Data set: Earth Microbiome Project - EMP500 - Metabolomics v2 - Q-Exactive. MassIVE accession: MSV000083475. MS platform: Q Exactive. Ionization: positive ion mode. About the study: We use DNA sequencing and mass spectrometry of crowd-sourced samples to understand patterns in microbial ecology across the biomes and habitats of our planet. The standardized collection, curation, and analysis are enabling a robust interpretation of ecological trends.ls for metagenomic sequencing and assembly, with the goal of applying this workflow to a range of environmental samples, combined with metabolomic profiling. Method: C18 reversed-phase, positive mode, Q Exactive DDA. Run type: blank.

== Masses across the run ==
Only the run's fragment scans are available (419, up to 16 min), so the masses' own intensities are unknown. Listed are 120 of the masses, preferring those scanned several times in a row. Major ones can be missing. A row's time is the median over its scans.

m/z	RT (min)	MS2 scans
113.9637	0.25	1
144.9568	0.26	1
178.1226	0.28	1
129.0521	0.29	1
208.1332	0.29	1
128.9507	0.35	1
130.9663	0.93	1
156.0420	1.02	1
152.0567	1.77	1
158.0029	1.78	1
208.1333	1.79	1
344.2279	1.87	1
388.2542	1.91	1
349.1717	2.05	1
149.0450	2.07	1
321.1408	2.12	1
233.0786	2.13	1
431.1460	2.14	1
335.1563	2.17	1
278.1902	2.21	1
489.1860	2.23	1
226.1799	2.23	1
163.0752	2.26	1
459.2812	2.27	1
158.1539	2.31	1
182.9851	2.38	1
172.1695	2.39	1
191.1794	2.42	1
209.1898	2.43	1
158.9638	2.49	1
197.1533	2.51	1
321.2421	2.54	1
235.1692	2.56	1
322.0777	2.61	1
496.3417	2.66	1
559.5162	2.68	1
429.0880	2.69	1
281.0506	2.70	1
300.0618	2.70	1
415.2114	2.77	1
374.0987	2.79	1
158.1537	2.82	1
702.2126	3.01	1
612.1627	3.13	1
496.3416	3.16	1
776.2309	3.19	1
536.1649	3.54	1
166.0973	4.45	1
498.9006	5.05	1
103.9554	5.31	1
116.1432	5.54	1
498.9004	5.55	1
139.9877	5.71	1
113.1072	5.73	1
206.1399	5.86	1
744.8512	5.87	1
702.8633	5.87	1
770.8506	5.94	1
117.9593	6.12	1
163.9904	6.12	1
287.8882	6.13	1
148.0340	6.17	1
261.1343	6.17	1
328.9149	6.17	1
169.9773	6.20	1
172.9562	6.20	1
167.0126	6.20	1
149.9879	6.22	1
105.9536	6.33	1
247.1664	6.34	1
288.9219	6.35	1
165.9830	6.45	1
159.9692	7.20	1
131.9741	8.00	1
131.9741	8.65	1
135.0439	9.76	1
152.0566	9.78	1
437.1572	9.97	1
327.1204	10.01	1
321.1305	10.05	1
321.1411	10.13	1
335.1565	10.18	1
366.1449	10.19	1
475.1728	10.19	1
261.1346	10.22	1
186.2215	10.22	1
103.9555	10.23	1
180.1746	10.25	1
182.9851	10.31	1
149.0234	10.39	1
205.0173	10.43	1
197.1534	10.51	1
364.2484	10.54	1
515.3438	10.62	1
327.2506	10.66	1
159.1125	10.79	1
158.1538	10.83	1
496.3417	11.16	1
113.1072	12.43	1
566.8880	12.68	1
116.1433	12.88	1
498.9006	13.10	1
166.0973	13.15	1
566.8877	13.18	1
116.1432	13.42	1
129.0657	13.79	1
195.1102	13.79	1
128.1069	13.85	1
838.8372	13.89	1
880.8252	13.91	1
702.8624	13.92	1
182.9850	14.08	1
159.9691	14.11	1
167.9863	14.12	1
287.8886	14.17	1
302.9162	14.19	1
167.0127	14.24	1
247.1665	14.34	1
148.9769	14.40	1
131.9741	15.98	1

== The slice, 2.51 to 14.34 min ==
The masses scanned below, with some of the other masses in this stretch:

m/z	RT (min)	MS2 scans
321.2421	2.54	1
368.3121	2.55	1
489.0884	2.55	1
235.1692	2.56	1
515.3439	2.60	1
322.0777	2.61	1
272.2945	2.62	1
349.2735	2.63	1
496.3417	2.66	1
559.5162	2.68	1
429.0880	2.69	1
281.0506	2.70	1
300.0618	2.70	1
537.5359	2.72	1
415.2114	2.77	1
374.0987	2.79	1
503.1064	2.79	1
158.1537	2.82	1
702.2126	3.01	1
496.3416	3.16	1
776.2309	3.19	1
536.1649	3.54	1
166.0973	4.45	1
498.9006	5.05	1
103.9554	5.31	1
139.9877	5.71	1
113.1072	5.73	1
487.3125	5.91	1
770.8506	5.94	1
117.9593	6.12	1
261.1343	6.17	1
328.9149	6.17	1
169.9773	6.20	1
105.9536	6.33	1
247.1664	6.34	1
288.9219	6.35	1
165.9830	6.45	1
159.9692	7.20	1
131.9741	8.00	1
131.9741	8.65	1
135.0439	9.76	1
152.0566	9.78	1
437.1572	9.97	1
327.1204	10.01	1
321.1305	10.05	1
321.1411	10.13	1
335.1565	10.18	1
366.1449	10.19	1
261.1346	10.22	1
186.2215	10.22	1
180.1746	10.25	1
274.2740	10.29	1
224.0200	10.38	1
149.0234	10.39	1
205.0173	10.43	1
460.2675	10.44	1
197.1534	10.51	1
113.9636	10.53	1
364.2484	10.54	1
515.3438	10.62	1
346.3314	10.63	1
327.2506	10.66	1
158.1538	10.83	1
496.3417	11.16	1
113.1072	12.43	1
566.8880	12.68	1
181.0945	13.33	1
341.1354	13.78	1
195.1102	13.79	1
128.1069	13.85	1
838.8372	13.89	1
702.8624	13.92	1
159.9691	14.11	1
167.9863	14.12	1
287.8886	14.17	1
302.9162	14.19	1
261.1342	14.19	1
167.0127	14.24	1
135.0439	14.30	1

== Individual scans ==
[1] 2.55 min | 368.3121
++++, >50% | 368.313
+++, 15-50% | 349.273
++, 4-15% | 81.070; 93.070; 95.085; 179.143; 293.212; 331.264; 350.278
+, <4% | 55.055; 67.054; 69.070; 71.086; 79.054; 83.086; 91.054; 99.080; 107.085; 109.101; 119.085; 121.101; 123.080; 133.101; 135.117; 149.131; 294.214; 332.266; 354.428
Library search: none. No formula scored well.

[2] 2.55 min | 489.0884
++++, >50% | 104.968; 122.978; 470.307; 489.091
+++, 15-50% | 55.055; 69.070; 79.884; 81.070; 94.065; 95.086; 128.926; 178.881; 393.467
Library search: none. No formula scored well.

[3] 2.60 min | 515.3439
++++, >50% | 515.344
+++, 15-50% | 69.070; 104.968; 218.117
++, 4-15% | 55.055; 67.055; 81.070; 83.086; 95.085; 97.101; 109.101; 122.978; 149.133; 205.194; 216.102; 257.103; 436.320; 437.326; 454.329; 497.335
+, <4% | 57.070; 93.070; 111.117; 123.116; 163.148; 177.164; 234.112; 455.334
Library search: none. No formula scored well.

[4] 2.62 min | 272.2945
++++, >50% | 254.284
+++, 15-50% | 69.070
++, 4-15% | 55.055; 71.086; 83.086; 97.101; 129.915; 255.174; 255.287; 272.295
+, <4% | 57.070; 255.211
A weak lead: SPB 17:0;O, C17H37NO, [M+H]+.

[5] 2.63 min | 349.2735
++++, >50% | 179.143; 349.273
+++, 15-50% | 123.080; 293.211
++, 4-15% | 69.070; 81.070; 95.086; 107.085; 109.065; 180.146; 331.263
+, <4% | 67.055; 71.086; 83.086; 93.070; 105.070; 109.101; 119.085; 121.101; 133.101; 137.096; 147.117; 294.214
Tentatively 12,15-Epoxy-13,14-dimethyleicosa-10,12,14-trienoic acid, CCCCCc1oc(C=CCCCCCCCCC(=O)O)c(C)c1C or a related isomer (C22H36O3, [M+H]+). Likely class: Fatty Acyls.

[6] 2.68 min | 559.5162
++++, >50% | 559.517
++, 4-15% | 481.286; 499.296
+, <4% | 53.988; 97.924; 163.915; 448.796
The ion is C34H68N2NaO2+. This ion alone may not settle the call.

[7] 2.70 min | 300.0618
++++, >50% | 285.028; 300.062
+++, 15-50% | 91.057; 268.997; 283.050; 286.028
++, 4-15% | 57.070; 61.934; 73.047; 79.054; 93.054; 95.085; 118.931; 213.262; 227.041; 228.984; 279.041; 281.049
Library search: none. No formula scored well.

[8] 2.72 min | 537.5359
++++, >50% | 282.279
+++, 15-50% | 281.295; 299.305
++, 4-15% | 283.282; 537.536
Tentatively N-[2-(hexadecanoylamino)ethyl]hexadecanamide, CCCCCCCCCCCCCCCC(=O)NCCNC(=O)CCCCCCCCCCCCCCC or a related isomer (C34H68N2O2, [M+H]+). Likely class: Fatty Acyls.

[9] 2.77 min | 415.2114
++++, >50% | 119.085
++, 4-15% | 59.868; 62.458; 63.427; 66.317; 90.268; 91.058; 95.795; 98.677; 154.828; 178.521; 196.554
Tentative composition C24H31O6+.
Chance of each structure for C24H30O6 [M+H]+: CCc1ccc(C2OC3COC(c4ccc(CC)cc4)OC3C(C(O)CO)O2)cc1, p=0.37; Dimethyldibenzylidene sorbitol, Cc1ccc(C2OC3COC(c4ccc(C)c(C)c4)OC3C(C(O)CO)O2)cc1C, p=0.14; none of these, p=0.49

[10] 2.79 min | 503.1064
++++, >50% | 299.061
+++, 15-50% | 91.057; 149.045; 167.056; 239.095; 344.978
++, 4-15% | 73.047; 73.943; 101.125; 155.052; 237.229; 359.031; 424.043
Likely siloxane background ion.

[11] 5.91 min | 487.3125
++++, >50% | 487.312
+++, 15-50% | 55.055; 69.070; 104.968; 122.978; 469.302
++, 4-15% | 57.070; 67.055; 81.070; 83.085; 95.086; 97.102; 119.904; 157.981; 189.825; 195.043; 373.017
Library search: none. No formula scored well. Losses from the precursor: H2O to 469.302.

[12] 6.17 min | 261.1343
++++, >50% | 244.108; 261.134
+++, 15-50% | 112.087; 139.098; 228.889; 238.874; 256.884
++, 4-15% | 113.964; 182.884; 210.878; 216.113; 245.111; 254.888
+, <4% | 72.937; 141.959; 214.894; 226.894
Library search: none. No formula scored well. Losses from the precursor: NH3 to 244.108.

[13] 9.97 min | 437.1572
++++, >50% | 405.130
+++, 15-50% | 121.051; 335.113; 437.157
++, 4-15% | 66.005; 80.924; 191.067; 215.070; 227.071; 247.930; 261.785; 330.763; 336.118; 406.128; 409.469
Tentative composition C21H21N6O5+.

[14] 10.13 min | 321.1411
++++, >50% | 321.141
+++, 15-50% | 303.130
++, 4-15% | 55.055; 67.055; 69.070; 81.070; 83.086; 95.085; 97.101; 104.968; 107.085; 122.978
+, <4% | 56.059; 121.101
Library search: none. No formula scored well. Losses from the precursor: H2O to 303.130.

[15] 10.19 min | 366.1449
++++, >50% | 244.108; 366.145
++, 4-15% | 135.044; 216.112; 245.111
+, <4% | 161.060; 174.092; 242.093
[M+H]+ of C20H19N3O4; best candidate, uncertain: Leucettamine A, Cn1c(Cc2ccc3c(c2)OCO3)c(Cc2ccc3c(c2)OCO3)[nH]c1=N. Likely class: Benzodioxoles.
Chance of each structure for C20H19N3O4 [M+H]+: Leucettamine A, Cn1c(Cc2ccc3c(c2)OCO3)c(Cc2ccc3c(c2)OCO3)[nH]c1=N, p=0.68; none of these, p=0.32

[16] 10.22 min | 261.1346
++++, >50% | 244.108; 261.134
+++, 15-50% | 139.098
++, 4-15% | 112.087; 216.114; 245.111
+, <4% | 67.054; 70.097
C13H17N4O2+; most likely C13H16N4O2 as [M+H]+. No structure assigned. Likely class: Benzodioxoles.

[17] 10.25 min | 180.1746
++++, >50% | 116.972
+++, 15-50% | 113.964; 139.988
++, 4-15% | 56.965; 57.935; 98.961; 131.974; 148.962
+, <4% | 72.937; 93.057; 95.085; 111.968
Tentative composition C12H22N+. This spectrum alone may not be enough to confirm it. Some main peaks are unassigned, so the spectrum may be mixed.

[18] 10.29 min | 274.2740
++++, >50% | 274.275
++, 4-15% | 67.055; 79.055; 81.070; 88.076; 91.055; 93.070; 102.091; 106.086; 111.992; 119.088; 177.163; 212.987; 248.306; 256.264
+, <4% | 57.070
The ion is C16H36NO2+. Likely class: Fatty Acyls.

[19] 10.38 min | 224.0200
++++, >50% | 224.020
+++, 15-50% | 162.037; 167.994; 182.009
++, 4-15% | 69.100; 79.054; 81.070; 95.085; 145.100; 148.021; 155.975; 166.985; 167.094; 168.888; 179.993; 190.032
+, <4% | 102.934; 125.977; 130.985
C10H10NOS2+; most likely C10H9NOS2 as [M+H]+. No structure assigned. Likely class: Benzothiazoles.
Chance of each structure for C10H9NOS2 [M+H]+: 1-(1,3-benzothiazol-2-ylsulfanyl)propan-2-one, CC(=O)CSc1nc2ccccc2s1, p=0.58; none of these, p=0.42

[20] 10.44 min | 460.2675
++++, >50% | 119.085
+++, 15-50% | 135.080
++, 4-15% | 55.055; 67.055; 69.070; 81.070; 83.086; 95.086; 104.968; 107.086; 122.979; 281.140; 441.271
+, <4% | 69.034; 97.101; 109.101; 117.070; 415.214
Likely N=C(N)c1ccc(OCCCC2CCN(CCCOc3ccc(C(=N)N)cc3)CC2)cc1 (C25H35N5O2, [M+Na]+).
Chance of each structure for C25H35N5O2 [M+Na]+: N=C(N)c1ccc(OCCCC2CCN(CCCOc3ccc(C(=N)N)cc3)CC2)cc1, p=0.77; none of these, p=0.23

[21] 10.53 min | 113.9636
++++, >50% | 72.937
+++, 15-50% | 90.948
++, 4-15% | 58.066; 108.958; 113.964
Probably not a sample metabolite as such: iron adduct ion, FeC2H4NO+.

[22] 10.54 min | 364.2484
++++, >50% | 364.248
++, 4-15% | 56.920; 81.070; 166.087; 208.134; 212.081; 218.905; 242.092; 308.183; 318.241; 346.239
Tentative composition C21H34NO4+.

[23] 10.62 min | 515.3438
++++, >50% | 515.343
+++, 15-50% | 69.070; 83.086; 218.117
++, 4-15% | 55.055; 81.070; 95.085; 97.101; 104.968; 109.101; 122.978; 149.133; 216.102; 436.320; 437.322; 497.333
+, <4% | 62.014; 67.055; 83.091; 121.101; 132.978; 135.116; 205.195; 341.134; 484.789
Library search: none. Ranked ion formulas (unconfirmed): C25H47N4O7+, score 0.22. Losses from the precursor: H2O to 497.333.

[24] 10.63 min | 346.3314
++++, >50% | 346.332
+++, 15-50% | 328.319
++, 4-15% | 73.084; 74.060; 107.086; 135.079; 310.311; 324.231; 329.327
Tentative composition C20H44NO3+.

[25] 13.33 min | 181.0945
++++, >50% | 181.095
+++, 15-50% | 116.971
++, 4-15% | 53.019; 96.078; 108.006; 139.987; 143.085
Tentative composition C7H14N2NaO2+.

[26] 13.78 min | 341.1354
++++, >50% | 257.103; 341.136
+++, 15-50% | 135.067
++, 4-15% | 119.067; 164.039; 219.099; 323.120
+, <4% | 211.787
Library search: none. No formula scored well.

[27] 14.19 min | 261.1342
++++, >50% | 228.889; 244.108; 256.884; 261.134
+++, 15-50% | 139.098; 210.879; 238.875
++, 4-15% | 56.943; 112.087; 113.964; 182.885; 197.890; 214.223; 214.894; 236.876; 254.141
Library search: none. No formula scored well. Losses from the precursor: NH3 to 244.108.

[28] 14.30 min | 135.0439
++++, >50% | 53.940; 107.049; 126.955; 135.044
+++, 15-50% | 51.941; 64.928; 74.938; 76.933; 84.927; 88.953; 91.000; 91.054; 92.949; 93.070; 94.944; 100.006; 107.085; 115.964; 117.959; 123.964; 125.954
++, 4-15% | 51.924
Tentative composition C8H7O2+. Some main peaks are unassigned, so the spectrum may be mixed.

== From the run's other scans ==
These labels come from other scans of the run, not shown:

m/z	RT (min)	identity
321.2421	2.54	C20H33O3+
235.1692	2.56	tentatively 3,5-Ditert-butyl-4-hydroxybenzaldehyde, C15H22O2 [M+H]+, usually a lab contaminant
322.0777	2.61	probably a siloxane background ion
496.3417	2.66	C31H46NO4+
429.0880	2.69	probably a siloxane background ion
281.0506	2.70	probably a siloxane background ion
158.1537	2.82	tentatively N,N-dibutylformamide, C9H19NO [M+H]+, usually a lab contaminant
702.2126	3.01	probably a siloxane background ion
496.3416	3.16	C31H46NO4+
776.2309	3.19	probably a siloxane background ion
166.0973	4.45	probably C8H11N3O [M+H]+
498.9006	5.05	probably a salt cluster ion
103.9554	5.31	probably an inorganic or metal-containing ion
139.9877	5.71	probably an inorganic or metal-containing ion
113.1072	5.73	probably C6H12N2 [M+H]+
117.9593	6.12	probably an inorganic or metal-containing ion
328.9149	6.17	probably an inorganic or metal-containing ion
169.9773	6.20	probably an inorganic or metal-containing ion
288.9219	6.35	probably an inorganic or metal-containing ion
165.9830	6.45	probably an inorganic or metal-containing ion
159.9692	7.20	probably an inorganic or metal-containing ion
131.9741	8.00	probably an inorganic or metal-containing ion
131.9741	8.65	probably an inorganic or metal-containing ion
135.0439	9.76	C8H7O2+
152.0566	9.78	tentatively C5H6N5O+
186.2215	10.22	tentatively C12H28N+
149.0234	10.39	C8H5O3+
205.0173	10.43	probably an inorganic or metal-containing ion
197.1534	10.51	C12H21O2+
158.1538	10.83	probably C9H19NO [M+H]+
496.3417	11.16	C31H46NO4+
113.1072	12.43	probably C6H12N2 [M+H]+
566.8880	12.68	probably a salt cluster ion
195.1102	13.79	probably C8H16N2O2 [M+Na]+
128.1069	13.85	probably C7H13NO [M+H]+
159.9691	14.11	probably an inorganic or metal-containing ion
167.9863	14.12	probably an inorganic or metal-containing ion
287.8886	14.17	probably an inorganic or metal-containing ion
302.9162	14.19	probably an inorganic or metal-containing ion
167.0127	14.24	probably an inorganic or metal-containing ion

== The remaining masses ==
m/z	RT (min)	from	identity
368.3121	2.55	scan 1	no label
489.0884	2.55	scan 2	no label
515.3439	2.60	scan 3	no label
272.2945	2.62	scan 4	tentatively SPB 17:0;O, C17H37NO [M+H]+
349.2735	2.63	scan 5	tentatively 12,15-Epoxy-13,14-dimethyleicosa-10,12,14-trienoic acid or an isomer, C22H36O3 [M+H]+
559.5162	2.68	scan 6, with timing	probably [M+Na]+ of the molecule that gives 537.5359 (tentatively N-[2-(hexadecanoylamino)ethyl]hexadecanamide or an isomer), usually a lab contaminant
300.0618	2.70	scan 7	no label
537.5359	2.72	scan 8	tentatively N-[2-(hexadecanoylamino)ethyl]hexadecanamide or an isomer, C34H68N2O2 [M+H]+, usually a lab contaminant
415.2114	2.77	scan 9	tentatively C24H31O6+
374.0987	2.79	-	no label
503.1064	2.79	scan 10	probably a siloxane background ion
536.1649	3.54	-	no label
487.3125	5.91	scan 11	no label
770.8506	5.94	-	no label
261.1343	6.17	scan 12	no label
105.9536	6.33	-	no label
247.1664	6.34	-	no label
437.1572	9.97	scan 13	tentatively C21H21N6O5+
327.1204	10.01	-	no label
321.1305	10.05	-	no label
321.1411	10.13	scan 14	no label
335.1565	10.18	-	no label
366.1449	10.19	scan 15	tentatively Leucettamine A, C20H19N3O4 [M+H]+
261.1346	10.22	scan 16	probably C13H16N4O2 [M+H]+
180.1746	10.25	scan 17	tentatively C12H22N+ (the spectrum may be mixed)
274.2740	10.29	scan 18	C16H36NO2+
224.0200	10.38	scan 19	probably C10H9NOS2 [M+H]+
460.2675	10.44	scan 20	likely N=C(N)c1ccc(OCCCC2CCN(CCCOc3ccc(C(=N)N)cc3)CC2)cc1, C25H35N5O2 [M+Na]+
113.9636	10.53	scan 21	probably an iron adduct ion
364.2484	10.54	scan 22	tentatively C21H34NO4+
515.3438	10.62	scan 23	no label
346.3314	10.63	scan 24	tentatively C20H44NO3+
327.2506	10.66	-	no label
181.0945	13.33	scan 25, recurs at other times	tentatively C7H14N2NaO2+ (perhaps background, or a peak's tail)
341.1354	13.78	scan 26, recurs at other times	no label (perhaps background, or a peak's tail)
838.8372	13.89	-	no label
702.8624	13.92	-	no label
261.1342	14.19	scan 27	no label
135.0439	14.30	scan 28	tentatively C8H7O2+ (the spectrum may be mixed)

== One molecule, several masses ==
- At 2.72 min, 2 masses probably come from one molecule, tentatively N-[2-(hexadecanoylamino)ethyl]hexadecanamide or an isomer (C34H68N2O2), usually a lab contaminant: 537.5359 [M+H]+ and 559.5162 [M+Na]+.